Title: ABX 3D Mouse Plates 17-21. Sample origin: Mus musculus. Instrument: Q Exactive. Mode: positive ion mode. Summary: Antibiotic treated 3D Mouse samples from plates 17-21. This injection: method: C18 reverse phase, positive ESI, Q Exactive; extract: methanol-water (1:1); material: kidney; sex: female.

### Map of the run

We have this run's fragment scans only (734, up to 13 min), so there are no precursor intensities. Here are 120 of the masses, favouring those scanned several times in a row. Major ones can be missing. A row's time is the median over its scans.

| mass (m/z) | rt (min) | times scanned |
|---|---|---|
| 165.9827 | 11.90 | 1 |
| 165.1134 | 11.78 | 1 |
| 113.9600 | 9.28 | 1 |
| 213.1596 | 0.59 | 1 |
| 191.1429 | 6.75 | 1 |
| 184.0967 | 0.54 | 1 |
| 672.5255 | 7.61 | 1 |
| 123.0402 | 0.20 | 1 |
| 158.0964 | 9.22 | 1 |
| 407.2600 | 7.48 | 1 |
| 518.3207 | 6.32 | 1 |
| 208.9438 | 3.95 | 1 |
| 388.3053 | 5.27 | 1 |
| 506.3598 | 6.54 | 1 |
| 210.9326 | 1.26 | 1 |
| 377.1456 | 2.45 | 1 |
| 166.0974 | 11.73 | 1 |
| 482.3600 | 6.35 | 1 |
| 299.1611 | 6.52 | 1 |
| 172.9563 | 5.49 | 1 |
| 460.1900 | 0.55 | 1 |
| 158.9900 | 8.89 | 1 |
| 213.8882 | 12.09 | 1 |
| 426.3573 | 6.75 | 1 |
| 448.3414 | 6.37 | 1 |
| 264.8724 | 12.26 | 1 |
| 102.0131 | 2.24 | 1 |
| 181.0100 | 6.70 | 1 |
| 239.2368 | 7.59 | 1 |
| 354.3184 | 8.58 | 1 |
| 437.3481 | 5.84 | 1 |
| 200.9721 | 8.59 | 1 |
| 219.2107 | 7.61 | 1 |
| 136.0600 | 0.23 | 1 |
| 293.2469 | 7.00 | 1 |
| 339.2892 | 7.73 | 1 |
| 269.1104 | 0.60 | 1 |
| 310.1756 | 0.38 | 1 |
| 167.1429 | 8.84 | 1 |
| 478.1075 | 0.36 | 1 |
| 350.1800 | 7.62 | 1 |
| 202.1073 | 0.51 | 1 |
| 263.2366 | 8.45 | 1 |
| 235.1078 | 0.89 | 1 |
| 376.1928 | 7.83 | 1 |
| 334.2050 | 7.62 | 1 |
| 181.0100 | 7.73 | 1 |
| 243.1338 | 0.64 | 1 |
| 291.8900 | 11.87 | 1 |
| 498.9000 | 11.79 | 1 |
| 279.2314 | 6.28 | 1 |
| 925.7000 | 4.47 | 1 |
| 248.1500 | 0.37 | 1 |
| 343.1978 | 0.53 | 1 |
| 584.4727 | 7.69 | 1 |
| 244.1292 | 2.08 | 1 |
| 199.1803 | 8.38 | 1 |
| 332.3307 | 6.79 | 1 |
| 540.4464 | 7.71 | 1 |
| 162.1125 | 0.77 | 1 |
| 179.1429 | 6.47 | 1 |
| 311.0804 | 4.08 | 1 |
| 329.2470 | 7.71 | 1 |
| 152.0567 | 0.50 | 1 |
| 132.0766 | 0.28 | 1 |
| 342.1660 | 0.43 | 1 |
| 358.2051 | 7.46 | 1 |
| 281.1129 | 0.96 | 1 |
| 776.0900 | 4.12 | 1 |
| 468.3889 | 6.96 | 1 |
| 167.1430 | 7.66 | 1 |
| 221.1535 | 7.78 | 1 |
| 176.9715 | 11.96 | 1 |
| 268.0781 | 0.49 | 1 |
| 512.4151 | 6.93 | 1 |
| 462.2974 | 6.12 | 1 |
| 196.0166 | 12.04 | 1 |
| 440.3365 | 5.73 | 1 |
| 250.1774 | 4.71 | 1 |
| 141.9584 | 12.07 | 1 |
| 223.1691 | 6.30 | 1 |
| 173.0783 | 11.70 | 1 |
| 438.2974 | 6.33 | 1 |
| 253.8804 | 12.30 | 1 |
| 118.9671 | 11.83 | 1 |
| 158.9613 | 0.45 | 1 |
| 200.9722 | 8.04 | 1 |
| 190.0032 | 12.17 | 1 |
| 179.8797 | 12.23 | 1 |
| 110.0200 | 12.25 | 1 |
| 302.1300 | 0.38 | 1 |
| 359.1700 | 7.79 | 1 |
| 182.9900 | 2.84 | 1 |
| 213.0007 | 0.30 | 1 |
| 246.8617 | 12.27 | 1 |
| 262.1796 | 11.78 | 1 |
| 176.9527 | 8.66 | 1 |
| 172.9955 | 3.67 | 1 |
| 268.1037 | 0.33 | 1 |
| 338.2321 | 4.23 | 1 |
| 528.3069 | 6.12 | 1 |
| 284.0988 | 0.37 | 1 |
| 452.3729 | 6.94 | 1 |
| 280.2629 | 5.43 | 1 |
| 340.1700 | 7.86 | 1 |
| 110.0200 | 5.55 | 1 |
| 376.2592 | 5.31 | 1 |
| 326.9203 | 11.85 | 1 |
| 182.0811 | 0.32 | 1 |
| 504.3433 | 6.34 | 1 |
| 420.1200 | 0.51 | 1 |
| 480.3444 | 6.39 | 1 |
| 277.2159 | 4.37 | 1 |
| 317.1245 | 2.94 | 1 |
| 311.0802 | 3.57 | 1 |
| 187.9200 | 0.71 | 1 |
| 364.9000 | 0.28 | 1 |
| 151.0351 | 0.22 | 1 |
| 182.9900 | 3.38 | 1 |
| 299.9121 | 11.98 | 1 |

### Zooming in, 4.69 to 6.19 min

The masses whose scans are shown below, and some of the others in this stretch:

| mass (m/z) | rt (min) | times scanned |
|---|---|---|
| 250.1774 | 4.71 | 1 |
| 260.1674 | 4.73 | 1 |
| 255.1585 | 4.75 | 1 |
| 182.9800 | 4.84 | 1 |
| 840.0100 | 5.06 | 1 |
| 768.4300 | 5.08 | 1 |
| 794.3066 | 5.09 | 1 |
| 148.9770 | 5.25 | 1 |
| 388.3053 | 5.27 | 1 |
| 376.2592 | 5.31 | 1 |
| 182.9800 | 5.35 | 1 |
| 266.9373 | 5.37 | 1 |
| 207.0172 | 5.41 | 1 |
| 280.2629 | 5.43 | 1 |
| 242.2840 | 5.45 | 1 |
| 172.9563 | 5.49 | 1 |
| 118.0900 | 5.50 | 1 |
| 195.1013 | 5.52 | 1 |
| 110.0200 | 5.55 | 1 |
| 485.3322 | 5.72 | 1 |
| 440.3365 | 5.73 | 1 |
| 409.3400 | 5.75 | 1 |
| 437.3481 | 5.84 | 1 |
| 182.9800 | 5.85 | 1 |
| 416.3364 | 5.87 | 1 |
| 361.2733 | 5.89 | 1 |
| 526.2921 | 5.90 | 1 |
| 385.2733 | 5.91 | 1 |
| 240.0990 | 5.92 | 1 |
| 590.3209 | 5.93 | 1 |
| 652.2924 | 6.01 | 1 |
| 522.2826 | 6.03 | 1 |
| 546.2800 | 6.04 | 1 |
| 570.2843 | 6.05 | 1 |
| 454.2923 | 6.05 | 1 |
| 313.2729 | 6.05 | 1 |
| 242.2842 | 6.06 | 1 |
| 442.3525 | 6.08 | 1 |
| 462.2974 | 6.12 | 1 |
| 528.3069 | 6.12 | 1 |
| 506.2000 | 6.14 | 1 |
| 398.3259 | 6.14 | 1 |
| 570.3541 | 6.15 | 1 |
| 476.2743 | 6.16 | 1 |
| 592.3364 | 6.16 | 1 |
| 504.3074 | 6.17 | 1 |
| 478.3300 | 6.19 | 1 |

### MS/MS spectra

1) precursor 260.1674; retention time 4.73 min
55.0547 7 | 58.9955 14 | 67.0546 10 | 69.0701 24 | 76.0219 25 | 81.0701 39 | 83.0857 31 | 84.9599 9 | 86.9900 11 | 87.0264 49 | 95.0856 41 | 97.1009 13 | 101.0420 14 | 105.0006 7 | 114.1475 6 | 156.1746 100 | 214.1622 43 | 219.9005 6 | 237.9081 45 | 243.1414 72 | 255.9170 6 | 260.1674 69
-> [M+H]+ of C13H25NO2S; best candidate, uncertain: 2-nonyl-1,3-thiazolidine-4-carboxylic acid, CCCCCCCCCC1NC(C(=O)O)CS1. Confidence 0.61. Class: Carboxylic acids and derivatives.
Peak assignments:
  55.0547 C4H7+
  58.9955 C2H3S+
  67.0546 C5H7+
  69.0701 C5H9+
  76.0219 C2H6NS+
  81.0701 C6H9+
  83.0857 C6H11+
  86.9900 C3H3OS+
  87.0264 C4H7S+
  95.0856 C7H11+
  97.1009 C7H13+
  101.0420 C5H9S+
  105.0006 C3H5O2S+
  156.1746 C10H22N+
  214.1622 C12H24NS+ (loss of CH2O2)
  243.1414 C13H23O2S+ (loss of NH3)
  260.1674 C13H26NO2S+ precursor
Candidates for C13H25NO2S [M+H]+, with the chance of each:
  2-nonyl-1,3-thiazolidine-4-carboxylic acid, CCCCCCCCCC1NC(C(=O)O)CS1 0.61
  not listed 0.39

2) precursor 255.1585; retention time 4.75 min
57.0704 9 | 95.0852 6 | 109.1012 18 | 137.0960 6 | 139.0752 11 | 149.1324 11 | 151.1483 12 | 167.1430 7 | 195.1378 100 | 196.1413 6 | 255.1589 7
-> C14H23O4+; most likely C14H22O4 as [M+H]+. No structure assigned. Confidence 0.90.
Peak assignments:
  57.0704 C4H9+
  95.0852 C7H11+
  109.1012 C8H13+
  137.0960 C9H13O+
  139.0752 C8H11O2+
  149.1324 C11H17+
  151.1483 C11H19+
  167.1430 C11H19O+ (loss of C3H4O3)
  195.1378 C12H19O2+ (loss of C2H4O2)
  255.1589 C14H23O4+ precursor

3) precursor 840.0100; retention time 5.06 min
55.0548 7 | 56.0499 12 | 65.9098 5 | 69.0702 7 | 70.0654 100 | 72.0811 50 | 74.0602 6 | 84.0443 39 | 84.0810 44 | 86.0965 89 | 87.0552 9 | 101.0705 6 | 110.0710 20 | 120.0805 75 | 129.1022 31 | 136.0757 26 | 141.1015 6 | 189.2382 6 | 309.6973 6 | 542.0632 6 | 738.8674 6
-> By mass alone: 136.0757 C8H10NO+, 129.1022 C6H13N2O+, 120.0805 C8H10N+, 110.0710 C5H8N3+, 101.0705 C4H9N2O+, 87.0552 C3H7N2O+, 86.0965 C5H12N+, 84.0810 C5H10N+, 84.0443 C4H6NO+, 74.0602 C3H8NO+, 72.0811 C4H10N+, 70.0654 C4H8N+, 69.0702 C5H9+, 56.0499 C3H6N+, 55.0548 C4H7+.

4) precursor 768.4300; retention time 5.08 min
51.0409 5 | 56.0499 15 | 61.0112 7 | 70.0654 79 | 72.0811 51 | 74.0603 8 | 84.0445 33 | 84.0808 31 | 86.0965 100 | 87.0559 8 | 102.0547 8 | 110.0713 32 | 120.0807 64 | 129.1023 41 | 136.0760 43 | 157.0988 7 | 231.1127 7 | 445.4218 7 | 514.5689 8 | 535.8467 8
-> By mass alone: 136.0760 C8H10NO+, 129.1023 C6H13N2O+, 120.0807 C8H10N+, 110.0713 C5H8N3+, 102.0547 C4H8NO2+, 86.0965 C5H12N+, 84.0808 C5H10N+, 84.0445 C4H6NO+, 74.0603 C3H8NO+, 72.0811 C4H10N+, 70.0654 C4H8N+, 56.0499 C3H6N+.

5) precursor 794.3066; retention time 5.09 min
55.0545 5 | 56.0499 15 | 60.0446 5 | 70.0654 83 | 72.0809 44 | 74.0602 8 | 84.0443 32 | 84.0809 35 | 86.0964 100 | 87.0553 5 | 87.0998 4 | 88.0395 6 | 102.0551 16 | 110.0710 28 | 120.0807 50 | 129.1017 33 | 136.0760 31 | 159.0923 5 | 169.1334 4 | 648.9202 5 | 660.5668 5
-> By mass alone: 136.0760 C8H10NO+, 129.1017 C6H13N2O+, 120.0807 C8H10N+, 110.0710 C5H8N3+, 102.0551 C4H8NO2+, 88.0395 C3H6NO2+, 86.0964 C5H12N+, 84.0809 C5H10N+, 84.0443 C4H6NO+, 74.0602 C3H8NO+, 72.0809 C4H10N+, 70.0654 C4H8N+, 56.0499 C3H6N+, 55.0545 C4H7+.

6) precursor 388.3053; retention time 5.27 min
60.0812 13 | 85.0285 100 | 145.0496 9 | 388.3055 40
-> Fragments are those of a acylcarnitine. Mass fits CAR 14:0;O, C21H41NO5, as [M+H]+.
Peak assignments:
  60.0812 C3H10N+
  85.0285 C4H5O2+
  145.0496 C6H9O4+
  388.3055 C21H42NO5+ precursor

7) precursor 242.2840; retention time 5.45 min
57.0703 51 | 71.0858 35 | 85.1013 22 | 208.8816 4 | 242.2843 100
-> Composition C16H36N+; not identified further. Confidence 1.00. Class: Organonitrogen compounds.
Peak assignments:
  57.0703 C4H9+
  71.0858 C5H11+
  85.1013 C6H13+
  242.2843 C16H36N+ precursor

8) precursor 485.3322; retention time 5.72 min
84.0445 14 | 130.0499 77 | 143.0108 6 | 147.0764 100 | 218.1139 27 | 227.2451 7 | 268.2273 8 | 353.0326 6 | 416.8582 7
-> C24H45N4O6+; most likely C24H44N4O6 as [M+H]+. No structure assigned. Confidence 0.93. Class: Carboxylic acids and derivatives.
Peak assignments:
  84.0445 C4H6NO+
  130.0499 C5H8NO3+
  147.0764 C5H11N2O3+
  218.1139 C8H16N3O4+
  268.2273 C16H30NO2+
Candidates for C24H44N4O6 [M+H]+, with the chance of each:
  CCCCCCCCCCCCCC(=O)NCC(=O)NC(C)C(=O)NC(CCC(N)=O)C(=O)O 0.49
  not listed 0.51

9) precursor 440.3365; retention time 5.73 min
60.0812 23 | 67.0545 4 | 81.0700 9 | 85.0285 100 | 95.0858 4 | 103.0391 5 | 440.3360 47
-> Fragments are those of a acylcarnitine. Mass fits CAR 18:2;O, C25H45NO5, as [M+H]+.
Peak assignments:
  60.0812 C3H10N+
  67.0545 C5H7+
  81.0700 C6H9+
  85.0285 C4H5O2+
  95.0858 C7H11+
  103.0391 C4H7O3+
  440.3360 C25H46NO5+ precursor

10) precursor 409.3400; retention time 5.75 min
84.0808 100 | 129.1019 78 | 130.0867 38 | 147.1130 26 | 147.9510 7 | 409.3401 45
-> Tentatively the lipid FA 18:2 amide of lysine (C24H44N2O3, [M+H]+). Confidence 0.50.
Peak assignments:
  84.0808 C5H10N+
  129.1019 C6H13N2O+
  130.0867 C6H12NO2+
  147.1130 C6H15N2O2+
  409.3401 C24H45N2O3+ precursor

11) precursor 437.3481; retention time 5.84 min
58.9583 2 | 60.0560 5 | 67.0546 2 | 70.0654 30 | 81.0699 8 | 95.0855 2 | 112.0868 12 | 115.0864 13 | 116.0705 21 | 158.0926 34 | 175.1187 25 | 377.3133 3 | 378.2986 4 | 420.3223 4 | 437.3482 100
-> C24H45N4O3+; most likely C24H44N4O3 as [M+H]+. No structure assigned. Confidence 0.98. Class: Carboxylic acids and derivatives.
Peak assignments:
  67.0546 C5H7+
  70.0654 C4H8N+
  81.0699 C6H9+
  95.0855 C7H11+
  112.0868 C5H10N3+
  115.0864 C5H11N2O+
  116.0705 C5H10NO2+
  158.0926 C6H12N3O2+
  175.1187 C6H15N4O2+
  420.3223 C24H42N3O3+ (loss of NH3)
  437.3482 C24H45N4O3+ precursor

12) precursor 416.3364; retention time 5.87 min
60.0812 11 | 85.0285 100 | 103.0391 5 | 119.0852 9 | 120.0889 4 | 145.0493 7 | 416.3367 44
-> acylcarnitine; CAR 16:0;O; C23H45NO5; [M+H]+.
Peak assignments:
  60.0812 C3H10N+
  85.0285 C4H5O2+
  103.0391 C4H7O3+
  119.0852 C9H11+
  145.0493 C6H9O4+
  416.3367 C23H46NO5+ precursor

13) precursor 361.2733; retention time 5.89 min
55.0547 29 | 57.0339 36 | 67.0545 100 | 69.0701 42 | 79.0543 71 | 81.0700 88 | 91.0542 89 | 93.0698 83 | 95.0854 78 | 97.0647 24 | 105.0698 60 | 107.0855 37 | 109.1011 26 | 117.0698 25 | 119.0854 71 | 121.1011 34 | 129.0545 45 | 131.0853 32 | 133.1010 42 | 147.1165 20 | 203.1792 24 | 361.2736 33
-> Composition C23H37O3+; not identified further. Confidence 1.00.
Peak assignments:
  55.0547 C4H7+
  57.0339 C3H5O+
  67.0545 C5H7+
  69.0701 C5H9+
  79.0543 C6H7+
  81.0700 C6H9+
  91.0542 C7H7+
  93.0698 C7H9+
  95.0854 C7H11+
  97.0647 C6H9O+
  105.0698 C8H9+
  107.0855 C8H11+
  109.1011 C8H13+
  117.0698 C9H9+
  119.0854 C9H11+
  121.1011 C9H13+
  129.0545 C6H9O3+
  131.0853 C10H11+
  133.1010 C10H13+
  147.1165 C11H15+
  203.1792 C15H23+
  361.2736 C23H37O3+ precursor

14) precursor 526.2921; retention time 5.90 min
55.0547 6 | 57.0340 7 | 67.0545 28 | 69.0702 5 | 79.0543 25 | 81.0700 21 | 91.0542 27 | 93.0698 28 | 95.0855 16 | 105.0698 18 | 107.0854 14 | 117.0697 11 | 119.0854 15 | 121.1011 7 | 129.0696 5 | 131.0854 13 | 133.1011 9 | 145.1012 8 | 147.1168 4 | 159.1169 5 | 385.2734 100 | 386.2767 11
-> Lipid: LPE 22:6 (C27H44NO7P, [M+H]+).
Peak assignments:
  55.0547 C4H7+
  57.0340 C3H5O+
  67.0545 C5H7+
  69.0702 C5H9+
  79.0543 C6H7+
  81.0700 C6H9+
  91.0542 C7H7+
  93.0698 C7H9+
  95.0855 C7H11+
  105.0698 C8H9+
  107.0854 C8H11+
  117.0697 C9H9+
  119.0854 C9H11+
  121.1011 C9H13+
  129.0696 C10H9+
  131.0854 C10H11+
  133.1011 C10H13+
  145.1012 C11H13+
  147.1168 C11H15+
  159.1169 C12H15+
  385.2734 C25H37O3+

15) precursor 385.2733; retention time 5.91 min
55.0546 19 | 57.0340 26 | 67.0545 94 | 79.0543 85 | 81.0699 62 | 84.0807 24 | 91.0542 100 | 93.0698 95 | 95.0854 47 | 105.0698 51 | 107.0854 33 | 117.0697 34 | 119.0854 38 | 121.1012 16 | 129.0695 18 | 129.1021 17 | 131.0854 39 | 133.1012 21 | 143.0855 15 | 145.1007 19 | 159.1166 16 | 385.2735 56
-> Formula only (level 4): ion C25H37O3+; adduct uncertain.
Peak assignments:
  55.0546 C4H7+
  57.0340 C3H5O+
  67.0545 C5H7+
  79.0543 C6H7+
  81.0699 C6H9+
  91.0542 C7H7+
  93.0698 C7H9+
  95.0854 C7H11+
  105.0698 C8H9+
  107.0854 C8H11+
  117.0697 C9H9+
  119.0854 C9H11+
  121.1012 C9H13+
  129.0695 C10H9+
  131.0854 C10H11+
  133.1012 C10H13+
  143.0855 C11H11+
  145.1007 C11H13+
  159.1166 C12H15+
  385.2735 C25H37O3+ precursor

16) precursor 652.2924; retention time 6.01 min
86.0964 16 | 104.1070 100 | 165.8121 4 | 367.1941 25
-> By mass alone: 104.1070 C5H14NO+, 86.0964 C5H12N+.

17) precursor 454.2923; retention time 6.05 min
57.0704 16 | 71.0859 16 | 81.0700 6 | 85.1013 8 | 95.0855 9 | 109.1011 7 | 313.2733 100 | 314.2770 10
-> [M+H]+ of LPE 16:0, C21H44NO7P (rule-based lipid annotation). The spectrum gives chain length, not branching or attachment site.
Peak assignments:
  57.0704 C4H9+
  71.0859 C5H11+
  81.0700 C6H9+
  85.1013 C6H13+
  95.0855 C7H11+
  109.1011 C8H13+
  313.2733 C19H37O3+

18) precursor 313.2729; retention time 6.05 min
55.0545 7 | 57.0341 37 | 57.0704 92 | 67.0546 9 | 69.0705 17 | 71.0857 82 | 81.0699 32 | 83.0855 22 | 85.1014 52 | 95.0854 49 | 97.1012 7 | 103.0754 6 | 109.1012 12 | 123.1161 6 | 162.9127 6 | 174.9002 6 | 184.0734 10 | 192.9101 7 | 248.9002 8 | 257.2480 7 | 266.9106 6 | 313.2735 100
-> Composition C19H37O3+; not identified further. Confidence 1.00. Class: Glycerolipids. Possibly formed in the source.
Peak assignments:
  55.0545 C4H7+
  57.0341 C3H5O+
  57.0704 C4H9+
  67.0546 C5H7+
  69.0705 C5H9+
  71.0857 C5H11+
  81.0699 C6H9+
  83.0855 C6H11+
  85.1014 C6H13+
  95.0854 C7H11+
  97.1012 C7H13+
  103.0754 C5H11O2+
  109.1012 C8H13+
  123.1161 C9H15+
  257.2480 C16H33O2+ (loss of C3H4O)
  313.2735 C19H37O3+ precursor

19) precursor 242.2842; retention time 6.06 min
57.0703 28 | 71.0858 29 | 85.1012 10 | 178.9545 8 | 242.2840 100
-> Composition C16H36N+; not identified further. Confidence 1.00. Class: Organonitrogen compounds.
Peak assignments:
  57.0703 C4H9+
  71.0858 C5H11+
  85.1012 C6H13+
  242.2840 C16H36N+ precursor

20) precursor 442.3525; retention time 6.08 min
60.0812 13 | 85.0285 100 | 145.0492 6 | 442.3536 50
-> acylcarnitine; CAR 18:1;O; C25H47NO5; [M+H]+. The places of the oxygens and of any double bond are not determined.
Peak assignments:
  60.0812 C3H10N+
  85.0285 C4H5O2+
  145.0492 C6H9O4+
  442.3536 C25H48NO5+ precursor

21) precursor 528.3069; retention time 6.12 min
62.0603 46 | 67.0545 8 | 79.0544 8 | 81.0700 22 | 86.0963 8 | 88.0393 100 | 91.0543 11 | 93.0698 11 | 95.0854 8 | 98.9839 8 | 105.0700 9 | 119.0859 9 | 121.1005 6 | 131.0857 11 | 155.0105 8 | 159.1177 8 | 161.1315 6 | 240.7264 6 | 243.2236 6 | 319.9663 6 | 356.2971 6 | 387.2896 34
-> Level 3: LPE 22:5 | C27H46NO7P | [M+H]+.
Peak assignments:
  62.0603 C2H8NO+
  67.0545 C5H7+
  79.0544 C6H7+
  81.0700 C6H9+
  88.0393 C3H6NO2+
  91.0543 C7H7+
  93.0698 C7H9+
  95.0854 C7H11+
  98.9839 H4O4P+
  105.0700 C8H9+
  119.0859 C9H11+
  121.1005 C9H13+
  131.0857 C10H11+
  155.0105 C3H8O5P+
  159.1177 C12H15+
  161.1315 C12H17+
  387.2896 C25H39O3+

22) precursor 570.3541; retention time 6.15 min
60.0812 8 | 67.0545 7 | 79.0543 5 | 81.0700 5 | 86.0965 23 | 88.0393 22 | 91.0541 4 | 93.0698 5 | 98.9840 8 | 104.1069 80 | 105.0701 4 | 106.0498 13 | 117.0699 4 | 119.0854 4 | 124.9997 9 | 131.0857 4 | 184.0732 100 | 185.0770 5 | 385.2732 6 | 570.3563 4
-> lysophosphatidylcholine; LPC 22:5; C30H52NO7P; [M+H]+. Double-bond position and branching are not determined.
Peak assignments:
  60.0812 C3H10N+
  67.0545 C5H7+
  79.0543 C6H7+
  81.0700 C6H9+
  86.0965 C5H12N+
  88.0393 C3H6NO2+
  91.0541 C7H7+
  93.0698 C7H9+
  98.9840 H4O4P+
  104.1069 C5H14NO+
  105.0701 C8H9+
  106.0498 C3H8NO3+
  117.0699 C9H9+
  119.0854 C9H11+
  124.9997 C2H6O4P+
  131.0857 C10H11+
  184.0732 C5H15NO4P+
  385.2732 C25H37O3+
  570.3563 C30H53NO7P+ precursor

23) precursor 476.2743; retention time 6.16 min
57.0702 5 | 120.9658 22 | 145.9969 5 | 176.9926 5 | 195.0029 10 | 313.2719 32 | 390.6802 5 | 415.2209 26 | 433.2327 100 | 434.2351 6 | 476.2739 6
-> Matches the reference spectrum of LPE 16:0: C21H44NO7P, ion [M+Na]+. Belongs to lysophosphatidylethanolamine.
Peak assignments:
  145.9969 C2H6NNaO3P+
  176.9926 C3H7NaO5P+
  195.0029 C3H9NaO6P+
  415.2209 C19H37NaO6P+ (loss of C2H7NO)
  433.2327 C19H39NaO7P+ (loss of C2H5N)
  476.2739 C21H44NNaO7P+ precursor

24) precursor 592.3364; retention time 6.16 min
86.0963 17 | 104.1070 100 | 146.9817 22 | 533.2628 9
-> Appears at about the same time as scan 22, and together they fit one molecule, C30H52NO7P, as [M+H]+ there and [M+Na]+ here. Likely the lipid LPC 22:5 (C30H52NO7P, [M+Na]+). Confidence 0.89.
Peak assignments:
  86.0963 C5H12N+
  104.1070 C5H14NO+
  146.9817 C2H5NaO4P+
  533.2628 C27H43NaO7P+ (loss of C3H9N)

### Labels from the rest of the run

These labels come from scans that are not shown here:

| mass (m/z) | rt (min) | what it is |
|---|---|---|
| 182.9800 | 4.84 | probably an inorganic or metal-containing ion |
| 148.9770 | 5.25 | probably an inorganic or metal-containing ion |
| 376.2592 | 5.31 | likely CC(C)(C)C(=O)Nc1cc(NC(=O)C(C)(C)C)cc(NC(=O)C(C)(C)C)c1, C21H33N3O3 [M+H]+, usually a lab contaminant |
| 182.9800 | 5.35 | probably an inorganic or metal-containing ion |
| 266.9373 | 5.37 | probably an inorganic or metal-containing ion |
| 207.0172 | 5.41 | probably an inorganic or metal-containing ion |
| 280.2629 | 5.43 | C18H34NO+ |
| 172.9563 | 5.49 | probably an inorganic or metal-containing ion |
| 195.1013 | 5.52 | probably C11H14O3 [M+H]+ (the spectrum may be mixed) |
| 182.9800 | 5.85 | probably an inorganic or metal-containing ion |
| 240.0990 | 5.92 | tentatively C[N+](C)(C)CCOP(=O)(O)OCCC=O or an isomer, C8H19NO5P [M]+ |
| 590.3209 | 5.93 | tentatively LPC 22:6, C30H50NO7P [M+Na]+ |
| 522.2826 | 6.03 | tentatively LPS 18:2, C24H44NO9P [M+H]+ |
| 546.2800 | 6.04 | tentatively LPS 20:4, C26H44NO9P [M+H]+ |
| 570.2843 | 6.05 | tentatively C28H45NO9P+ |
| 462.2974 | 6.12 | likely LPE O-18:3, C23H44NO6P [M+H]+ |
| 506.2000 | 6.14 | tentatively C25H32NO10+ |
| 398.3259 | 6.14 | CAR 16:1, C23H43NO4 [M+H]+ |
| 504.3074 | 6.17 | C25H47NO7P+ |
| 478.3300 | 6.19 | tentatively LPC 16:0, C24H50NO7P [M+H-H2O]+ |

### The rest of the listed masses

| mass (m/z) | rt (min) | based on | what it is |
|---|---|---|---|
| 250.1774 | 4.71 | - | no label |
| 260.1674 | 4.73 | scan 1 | tentatively 2-nonyl-1,3-thiazolidine-4-carboxylic acid, C13H25NO2S [M+H]+ |
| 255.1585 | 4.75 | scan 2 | probably C14H22O4 [M+H]+ |
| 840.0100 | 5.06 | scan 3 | no label |
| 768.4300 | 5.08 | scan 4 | no label |
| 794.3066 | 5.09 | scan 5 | no label |
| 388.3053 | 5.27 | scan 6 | CAR 14:0;O, C21H41NO5 [M+H]+ |
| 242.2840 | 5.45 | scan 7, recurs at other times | C16H36N+ (perhaps background, or a peak's tail) |
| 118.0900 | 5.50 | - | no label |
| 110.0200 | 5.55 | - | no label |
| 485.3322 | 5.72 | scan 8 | probably C24H44N4O6 [M+H]+ |
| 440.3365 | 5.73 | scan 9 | CAR 18:2;O, C25H45NO5 [M+H]+ |
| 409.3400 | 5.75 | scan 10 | tentatively FA 18:2 amide of lysine, C24H44N2O3 [M+H]+ |
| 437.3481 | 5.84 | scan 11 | probably C24H44N4O3 [M+H]+ |
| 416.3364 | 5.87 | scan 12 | CAR 16:0;O, C23H45NO5 [M+H]+ |
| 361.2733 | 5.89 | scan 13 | C23H37O3+ |
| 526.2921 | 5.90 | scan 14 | LPE 22:6, C27H44NO7P [M+H]+ |
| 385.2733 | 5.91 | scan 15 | C25H37O3+ |
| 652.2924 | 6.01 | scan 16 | no label |
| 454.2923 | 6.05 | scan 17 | LPE 16:0, C21H44NO7P [M+H]+ |
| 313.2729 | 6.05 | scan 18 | C19H37O3+ |
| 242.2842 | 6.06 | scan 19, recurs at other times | C16H36N+ (perhaps background, or a peak's tail) |
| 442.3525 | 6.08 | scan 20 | CAR 18:1;O, C25H47NO5 [M+H]+ |
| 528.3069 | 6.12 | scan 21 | LPE 22:5, C27H46NO7P [M+H]+ |
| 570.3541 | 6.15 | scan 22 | LPC 22:5, C30H52NO7P [M+H]+ |
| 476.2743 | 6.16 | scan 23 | putatively LPE 16:0, C21H44NO7P [M+Na]+ |
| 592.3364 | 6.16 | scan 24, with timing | probably [M+Na]+ of the molecule that gives 570.3541 (LPC 22:5) |

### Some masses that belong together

- At 6.15 min, 2 masses probably come from one molecule, LPC 22:5 (C30H52NO7P): 570.3541 [M+H]+ and 592.3364 [M+Na]+.